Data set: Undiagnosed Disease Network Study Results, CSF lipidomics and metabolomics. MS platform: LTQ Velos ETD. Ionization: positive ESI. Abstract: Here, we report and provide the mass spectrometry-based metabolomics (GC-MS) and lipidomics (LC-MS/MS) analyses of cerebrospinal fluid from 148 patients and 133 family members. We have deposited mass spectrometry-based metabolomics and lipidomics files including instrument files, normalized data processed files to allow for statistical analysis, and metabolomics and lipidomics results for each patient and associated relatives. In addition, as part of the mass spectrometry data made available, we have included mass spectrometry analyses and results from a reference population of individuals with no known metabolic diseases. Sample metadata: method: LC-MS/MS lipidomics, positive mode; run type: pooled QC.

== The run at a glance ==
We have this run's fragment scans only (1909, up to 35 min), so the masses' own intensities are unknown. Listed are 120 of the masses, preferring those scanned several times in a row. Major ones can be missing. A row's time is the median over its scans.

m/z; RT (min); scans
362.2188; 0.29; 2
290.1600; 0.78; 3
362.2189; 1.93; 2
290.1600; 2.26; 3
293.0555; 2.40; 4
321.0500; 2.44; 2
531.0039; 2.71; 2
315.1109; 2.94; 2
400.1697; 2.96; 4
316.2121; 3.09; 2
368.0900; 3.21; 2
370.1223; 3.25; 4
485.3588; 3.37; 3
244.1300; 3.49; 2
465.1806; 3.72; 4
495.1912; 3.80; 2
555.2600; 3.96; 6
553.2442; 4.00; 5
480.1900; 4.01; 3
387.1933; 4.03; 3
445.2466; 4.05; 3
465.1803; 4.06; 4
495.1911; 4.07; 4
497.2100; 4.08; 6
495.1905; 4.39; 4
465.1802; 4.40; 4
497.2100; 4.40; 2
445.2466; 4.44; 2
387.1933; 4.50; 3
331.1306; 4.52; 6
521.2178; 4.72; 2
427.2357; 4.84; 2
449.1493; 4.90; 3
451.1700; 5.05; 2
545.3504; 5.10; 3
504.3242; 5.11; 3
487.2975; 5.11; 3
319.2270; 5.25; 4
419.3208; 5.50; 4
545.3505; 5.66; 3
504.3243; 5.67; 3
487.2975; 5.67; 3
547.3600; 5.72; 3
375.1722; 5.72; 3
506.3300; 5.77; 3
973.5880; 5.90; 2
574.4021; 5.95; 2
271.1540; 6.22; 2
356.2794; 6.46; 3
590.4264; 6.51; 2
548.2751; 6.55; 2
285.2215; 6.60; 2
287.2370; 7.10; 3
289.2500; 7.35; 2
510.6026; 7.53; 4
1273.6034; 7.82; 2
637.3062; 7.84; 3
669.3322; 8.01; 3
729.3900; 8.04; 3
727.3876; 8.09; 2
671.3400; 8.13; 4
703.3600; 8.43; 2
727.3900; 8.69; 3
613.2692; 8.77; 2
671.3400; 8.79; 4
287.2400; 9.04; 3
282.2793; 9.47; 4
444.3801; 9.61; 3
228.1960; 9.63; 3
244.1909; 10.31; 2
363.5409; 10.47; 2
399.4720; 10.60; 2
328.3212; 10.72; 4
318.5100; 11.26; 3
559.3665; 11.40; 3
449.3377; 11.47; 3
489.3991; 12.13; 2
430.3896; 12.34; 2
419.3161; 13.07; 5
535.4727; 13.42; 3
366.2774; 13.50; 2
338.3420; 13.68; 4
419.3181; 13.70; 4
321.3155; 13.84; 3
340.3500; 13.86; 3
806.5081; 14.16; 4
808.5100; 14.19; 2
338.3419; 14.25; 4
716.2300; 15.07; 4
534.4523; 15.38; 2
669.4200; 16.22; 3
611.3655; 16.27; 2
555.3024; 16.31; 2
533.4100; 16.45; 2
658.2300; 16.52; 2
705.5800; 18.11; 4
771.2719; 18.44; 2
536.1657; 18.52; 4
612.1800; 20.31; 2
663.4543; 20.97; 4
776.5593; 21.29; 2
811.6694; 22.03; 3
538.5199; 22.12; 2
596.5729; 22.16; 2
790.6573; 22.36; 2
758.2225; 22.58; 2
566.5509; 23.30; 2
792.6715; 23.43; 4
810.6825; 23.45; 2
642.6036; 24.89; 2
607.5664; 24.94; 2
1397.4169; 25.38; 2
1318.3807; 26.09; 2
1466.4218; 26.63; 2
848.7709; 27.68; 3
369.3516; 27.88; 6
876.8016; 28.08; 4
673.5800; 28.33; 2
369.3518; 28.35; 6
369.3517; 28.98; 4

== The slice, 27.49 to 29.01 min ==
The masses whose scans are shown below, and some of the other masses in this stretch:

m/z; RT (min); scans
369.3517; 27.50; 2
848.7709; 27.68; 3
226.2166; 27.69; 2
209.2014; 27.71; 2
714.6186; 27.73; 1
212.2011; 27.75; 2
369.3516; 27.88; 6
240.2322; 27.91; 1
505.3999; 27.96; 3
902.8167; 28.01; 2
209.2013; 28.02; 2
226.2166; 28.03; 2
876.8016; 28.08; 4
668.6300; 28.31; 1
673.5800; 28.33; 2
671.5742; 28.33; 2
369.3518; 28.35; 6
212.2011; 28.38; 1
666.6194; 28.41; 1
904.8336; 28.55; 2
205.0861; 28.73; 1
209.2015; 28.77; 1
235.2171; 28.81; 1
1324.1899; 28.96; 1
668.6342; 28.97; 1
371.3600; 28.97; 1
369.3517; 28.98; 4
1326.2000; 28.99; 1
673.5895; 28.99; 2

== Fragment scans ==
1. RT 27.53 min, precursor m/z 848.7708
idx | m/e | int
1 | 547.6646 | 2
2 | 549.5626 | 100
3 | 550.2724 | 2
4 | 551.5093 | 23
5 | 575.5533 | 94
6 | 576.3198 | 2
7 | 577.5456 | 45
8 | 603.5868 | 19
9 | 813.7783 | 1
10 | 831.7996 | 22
Ion formula probably C53H102NO6+.

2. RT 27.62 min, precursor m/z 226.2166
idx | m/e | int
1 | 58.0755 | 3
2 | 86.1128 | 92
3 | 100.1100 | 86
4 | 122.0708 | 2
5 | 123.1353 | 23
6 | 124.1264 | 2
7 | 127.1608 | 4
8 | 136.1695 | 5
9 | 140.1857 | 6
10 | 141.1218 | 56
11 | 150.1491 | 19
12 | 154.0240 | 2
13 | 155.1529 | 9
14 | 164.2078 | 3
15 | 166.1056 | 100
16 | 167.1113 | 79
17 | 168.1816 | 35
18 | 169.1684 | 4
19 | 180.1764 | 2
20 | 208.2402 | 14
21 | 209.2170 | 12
Ion formula probably C14H28NO+. A better scan would help confirm this. Much of the strong signal is not assigned to this ion.

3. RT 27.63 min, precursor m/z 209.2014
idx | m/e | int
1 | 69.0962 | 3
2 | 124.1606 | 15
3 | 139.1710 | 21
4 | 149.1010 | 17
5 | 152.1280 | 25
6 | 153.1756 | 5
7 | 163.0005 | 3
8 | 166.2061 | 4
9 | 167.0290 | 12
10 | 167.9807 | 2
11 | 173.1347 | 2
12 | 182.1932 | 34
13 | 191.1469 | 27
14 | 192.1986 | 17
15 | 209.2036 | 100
Ion formula C13H25N2+; adduct and structure open. A better scan would help confirm this.

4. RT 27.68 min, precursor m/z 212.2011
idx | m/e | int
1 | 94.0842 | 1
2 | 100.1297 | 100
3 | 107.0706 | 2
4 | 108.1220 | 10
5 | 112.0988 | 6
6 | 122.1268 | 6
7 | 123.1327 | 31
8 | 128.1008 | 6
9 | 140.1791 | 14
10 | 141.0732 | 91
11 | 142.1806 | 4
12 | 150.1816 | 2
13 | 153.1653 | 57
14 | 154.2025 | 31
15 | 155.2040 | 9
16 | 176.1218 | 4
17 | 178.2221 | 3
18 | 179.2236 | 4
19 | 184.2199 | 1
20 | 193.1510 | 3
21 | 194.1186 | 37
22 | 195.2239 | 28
Ion formula probably C13H26NO+. A better scan would help confirm this.

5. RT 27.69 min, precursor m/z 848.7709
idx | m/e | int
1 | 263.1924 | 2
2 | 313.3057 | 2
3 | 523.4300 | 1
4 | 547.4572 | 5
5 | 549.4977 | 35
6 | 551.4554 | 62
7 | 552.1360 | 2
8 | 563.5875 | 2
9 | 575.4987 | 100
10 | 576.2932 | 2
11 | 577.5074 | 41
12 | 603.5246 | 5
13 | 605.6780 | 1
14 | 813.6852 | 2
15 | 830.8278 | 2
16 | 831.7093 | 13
Ion formula C53H102NO6+; adduct and structure open.

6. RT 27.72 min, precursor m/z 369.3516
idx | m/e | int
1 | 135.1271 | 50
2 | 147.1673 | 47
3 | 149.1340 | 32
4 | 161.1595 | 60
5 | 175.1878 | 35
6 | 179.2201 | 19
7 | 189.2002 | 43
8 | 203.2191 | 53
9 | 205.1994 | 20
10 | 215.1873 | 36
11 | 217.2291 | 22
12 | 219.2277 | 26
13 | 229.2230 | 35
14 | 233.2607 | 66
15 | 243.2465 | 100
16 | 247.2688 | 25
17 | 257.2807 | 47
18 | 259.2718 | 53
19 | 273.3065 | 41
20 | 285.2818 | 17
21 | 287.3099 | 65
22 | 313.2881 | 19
Ion formula C27H45+; adduct and structure open. A better scan would help confirm this. Much of the strong signal is not assigned to this ion.

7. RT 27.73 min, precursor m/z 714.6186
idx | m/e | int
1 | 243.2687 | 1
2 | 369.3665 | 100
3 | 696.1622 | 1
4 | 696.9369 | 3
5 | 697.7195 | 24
Ion formula probably C49H80NO2+. A better scan would help confirm this. Much of the strong signal is not assigned to this ion.

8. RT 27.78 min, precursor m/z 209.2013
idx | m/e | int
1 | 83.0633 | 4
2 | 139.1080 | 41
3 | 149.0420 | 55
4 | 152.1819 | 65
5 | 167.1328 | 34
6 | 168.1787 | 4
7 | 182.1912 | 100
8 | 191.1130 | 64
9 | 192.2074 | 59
Ion formula probably C13H25N2+.

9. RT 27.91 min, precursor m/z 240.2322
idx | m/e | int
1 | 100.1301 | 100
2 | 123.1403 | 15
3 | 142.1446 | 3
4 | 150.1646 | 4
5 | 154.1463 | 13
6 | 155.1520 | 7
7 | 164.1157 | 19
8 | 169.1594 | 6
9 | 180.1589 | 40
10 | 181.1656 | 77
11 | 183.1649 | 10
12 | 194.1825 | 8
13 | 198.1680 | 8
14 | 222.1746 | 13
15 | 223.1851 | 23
Ion formula probably C15H30NO+. A better scan would help confirm this.

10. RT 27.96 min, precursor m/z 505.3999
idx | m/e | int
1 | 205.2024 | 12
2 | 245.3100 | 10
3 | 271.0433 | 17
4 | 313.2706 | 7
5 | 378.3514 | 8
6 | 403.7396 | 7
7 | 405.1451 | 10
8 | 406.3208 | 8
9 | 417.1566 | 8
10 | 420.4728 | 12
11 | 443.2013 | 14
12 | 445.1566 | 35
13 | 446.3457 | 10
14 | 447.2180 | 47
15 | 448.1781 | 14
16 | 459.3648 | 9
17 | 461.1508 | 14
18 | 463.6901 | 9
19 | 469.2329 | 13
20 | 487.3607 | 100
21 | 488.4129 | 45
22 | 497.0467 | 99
Ion formula probably C30H53N2O4+. A better scan would help confirm this.

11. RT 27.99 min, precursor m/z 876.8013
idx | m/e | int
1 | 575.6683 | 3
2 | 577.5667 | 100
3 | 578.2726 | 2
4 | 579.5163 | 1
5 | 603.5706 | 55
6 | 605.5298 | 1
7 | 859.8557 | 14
Ion formula probably C55H106NO6+.

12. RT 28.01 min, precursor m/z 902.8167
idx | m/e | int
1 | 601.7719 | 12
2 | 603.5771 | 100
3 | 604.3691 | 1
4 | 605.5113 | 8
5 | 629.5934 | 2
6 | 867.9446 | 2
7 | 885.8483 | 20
Ion formula probably C57H108NO6+.

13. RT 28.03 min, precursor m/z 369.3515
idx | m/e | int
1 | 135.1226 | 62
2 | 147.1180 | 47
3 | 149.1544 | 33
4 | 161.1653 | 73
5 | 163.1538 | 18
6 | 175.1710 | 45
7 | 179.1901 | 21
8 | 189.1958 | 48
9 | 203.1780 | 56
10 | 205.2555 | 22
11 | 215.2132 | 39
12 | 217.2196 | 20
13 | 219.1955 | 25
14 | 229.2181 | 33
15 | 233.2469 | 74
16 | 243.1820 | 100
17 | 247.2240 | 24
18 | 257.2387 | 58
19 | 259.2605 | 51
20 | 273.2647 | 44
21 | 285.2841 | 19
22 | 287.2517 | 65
Ion formula probably C27H45+. A better scan would help confirm this. Much of the strong signal is not assigned to this ion.

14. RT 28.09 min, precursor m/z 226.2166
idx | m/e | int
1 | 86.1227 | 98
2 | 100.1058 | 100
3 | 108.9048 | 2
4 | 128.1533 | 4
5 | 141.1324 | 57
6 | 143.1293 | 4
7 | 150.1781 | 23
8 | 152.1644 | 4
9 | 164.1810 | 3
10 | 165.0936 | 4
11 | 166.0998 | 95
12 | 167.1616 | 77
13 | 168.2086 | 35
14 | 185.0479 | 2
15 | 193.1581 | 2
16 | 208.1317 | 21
Ion formula probably C14H28NO+. A better scan would help confirm this. Much of the strong signal is not assigned to this ion.

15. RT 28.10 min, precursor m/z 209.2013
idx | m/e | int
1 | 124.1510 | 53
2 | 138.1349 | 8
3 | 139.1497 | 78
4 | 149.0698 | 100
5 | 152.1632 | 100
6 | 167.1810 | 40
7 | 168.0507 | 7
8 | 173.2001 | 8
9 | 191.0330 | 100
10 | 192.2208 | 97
Ion formula C13H25N2+; adduct and structure open. A better scan would help confirm this.

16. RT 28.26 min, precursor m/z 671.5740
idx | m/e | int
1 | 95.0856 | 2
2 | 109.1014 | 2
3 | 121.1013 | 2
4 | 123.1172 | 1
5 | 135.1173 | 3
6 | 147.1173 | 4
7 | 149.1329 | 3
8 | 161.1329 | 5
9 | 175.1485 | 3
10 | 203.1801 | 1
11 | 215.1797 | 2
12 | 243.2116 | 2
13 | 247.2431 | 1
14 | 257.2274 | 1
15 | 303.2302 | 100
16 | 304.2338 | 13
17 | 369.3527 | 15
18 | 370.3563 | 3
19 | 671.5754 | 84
Tentatively the lipid CE 18:2 (C45H76O2, [M+Na]+). (p = 0.58).
Annotated peaks:
  147.1173 C11H15+
  161.1329 C12H17+
  303.2302 C18H32NaO2+
  369.3527 C27H45+
  671.5754 precursor

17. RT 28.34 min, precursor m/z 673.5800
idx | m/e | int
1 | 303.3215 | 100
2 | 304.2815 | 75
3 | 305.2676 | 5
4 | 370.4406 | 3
Ion formula probably C45H76NaO2+. The selected precursor is its M+2 isotope peak.

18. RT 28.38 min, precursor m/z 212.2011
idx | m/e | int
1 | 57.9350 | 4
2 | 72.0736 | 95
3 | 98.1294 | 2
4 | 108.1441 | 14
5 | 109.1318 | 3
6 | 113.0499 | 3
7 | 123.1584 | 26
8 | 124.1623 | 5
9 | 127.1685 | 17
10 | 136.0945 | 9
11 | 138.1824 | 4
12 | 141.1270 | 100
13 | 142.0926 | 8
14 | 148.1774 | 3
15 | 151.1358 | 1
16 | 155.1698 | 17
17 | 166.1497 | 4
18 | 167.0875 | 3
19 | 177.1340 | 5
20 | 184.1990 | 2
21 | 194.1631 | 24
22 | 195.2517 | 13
Ion formula probably C13H26NO+.

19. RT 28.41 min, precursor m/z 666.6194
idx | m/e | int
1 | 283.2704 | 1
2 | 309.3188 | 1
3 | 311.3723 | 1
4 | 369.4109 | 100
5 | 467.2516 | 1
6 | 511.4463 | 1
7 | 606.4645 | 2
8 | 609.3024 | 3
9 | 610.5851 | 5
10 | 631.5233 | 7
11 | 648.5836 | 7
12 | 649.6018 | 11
Elutes with scan 16, and the two masses fit one molecule, C45H76O2, as [M+Na]+ there and [M+NH4]+ here. That would make the ion C45H80NO2+.

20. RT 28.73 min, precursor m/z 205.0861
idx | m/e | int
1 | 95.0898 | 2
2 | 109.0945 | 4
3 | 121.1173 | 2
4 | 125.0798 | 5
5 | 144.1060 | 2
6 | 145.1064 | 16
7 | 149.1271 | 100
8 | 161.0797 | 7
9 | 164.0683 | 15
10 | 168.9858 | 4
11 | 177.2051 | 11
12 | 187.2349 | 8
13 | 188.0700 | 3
Ion formula C12H13O3+; adduct and structure open. A better scan would help confirm this. Much of the strong signal is not assigned to this ion.

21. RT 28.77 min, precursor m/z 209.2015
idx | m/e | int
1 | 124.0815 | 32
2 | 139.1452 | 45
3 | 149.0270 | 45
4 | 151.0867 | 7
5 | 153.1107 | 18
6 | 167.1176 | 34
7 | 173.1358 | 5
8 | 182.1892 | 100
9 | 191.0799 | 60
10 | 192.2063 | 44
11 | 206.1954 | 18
Ion formula probably C13H25N2+. A better scan would help confirm this.

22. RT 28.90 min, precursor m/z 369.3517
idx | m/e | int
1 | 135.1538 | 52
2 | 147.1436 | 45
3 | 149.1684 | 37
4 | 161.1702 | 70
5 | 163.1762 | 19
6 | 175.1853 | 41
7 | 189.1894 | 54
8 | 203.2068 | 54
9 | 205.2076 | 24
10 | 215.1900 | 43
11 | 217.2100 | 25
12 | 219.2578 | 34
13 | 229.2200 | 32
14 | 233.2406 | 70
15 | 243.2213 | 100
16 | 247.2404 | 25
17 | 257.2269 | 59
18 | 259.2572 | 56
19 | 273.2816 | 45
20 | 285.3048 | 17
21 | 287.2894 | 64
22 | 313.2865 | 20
Ion formula C27H45+; adduct and structure open. A better scan would help confirm this. Much of the strong signal is not assigned to this ion.

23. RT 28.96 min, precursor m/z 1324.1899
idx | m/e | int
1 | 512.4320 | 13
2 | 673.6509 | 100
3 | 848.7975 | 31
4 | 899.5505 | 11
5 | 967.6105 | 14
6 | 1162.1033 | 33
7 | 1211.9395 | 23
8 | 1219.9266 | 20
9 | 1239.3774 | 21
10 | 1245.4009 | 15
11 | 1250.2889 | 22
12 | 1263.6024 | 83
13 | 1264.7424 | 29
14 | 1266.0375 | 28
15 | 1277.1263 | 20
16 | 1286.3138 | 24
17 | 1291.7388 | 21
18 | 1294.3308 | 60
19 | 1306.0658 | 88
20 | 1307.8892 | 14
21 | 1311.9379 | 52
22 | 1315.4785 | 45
Ion formula C90H156NaO4+; adduct and structure open. Another ion of the same compound would help confirm this.

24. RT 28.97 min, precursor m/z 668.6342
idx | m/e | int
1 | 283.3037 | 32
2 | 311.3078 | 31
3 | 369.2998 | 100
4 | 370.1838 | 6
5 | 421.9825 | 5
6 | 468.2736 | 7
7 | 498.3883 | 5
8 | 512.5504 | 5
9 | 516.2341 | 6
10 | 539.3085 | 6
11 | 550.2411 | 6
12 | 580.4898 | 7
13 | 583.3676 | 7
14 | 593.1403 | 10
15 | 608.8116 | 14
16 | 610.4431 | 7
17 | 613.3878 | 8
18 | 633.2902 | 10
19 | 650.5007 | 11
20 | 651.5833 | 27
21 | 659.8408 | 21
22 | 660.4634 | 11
Ion formula C45H82NO2+; adduct and structure open. A better scan would help confirm this.

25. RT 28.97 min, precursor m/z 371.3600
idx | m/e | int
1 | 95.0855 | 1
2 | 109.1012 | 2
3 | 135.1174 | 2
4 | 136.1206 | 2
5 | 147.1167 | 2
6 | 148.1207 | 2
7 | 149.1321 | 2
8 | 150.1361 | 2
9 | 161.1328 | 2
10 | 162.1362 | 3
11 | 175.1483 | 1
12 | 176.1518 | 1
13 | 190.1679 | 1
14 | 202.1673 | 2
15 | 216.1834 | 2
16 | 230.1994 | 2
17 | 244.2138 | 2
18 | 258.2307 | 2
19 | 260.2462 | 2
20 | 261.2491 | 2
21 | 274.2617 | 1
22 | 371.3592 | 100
By mass alone: 161.1328 C12H17+, 147.1167 C11H15+, 135.1174 C10H15+, 109.1012 C8H13+, 95.0855 C7H11+. No confident formula. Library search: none.

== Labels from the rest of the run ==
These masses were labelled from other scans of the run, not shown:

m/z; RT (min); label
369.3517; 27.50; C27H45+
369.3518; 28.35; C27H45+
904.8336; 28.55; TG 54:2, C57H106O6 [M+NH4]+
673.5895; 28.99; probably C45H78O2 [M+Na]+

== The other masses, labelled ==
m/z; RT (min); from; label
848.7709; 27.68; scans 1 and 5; tentatively C53H102NO6+
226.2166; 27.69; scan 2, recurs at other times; tentatively C14H28NO+ (the spectrum may be mixed) (perhaps background, or a peak's tail)
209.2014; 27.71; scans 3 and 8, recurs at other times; probably C13H25N2+ (perhaps background, or a peak's tail)
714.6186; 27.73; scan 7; tentatively C49H80NO2+ (the spectrum may be mixed)
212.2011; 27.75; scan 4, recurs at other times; tentatively C13H26NO+ (perhaps background, or a peak's tail)
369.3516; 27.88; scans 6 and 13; probably C27H45+ (the spectrum may be mixed)
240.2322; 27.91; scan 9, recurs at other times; tentatively C15H30NO+ (perhaps background, or a peak's tail)
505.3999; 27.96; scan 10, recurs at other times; tentatively C30H53N2O4+ (perhaps background, or a peak's tail)
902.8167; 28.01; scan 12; tentatively C57H108NO6+
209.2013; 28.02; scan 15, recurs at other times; probably C13H25N2+ (perhaps background, or a peak's tail)
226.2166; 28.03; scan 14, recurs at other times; tentatively C14H28NO+ (the spectrum may be mixed) (perhaps background, or a peak's tail)
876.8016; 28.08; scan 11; tentatively C55H106NO6+
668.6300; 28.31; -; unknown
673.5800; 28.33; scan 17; perhaps an isotope peak of C45H76NaO2+
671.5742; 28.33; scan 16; tentatively CE 18:2, C45H76O2 [M+Na]+
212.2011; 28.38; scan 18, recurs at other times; tentatively C13H26NO+ (perhaps background, or a peak's tail)
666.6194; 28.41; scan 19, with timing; probably [M+NH4]+ of the molecule that gives 671.5742 (tentatively CE 18:2)
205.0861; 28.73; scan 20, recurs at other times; probably C12H13O3+ (the spectrum may be mixed) (perhaps background, or a peak's tail)
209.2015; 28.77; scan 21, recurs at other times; tentatively C13H25N2+ (perhaps background, or a peak's tail)
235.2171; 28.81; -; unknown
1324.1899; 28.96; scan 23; probably C90H156NaO4+
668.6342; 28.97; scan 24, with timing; probably [M+NH4]+ of the molecule that gives 673.5895 (C45H78O2)
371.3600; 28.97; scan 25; unknown
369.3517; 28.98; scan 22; probably C27H45+ (the spectrum may be mixed)
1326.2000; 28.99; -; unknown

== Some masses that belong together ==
- At 28.33 min, 2 masses probably come from one molecule, tentatively CE 18:2 (C45H76O2): 671.5742 [M+Na]+ and 666.6194 [M+NH4]+.
- At 28.99 min, 2 masses probably come from one molecule, C45H78O2: 673.5895 [M+Na]+ and 668.6342 [M+NH4]+.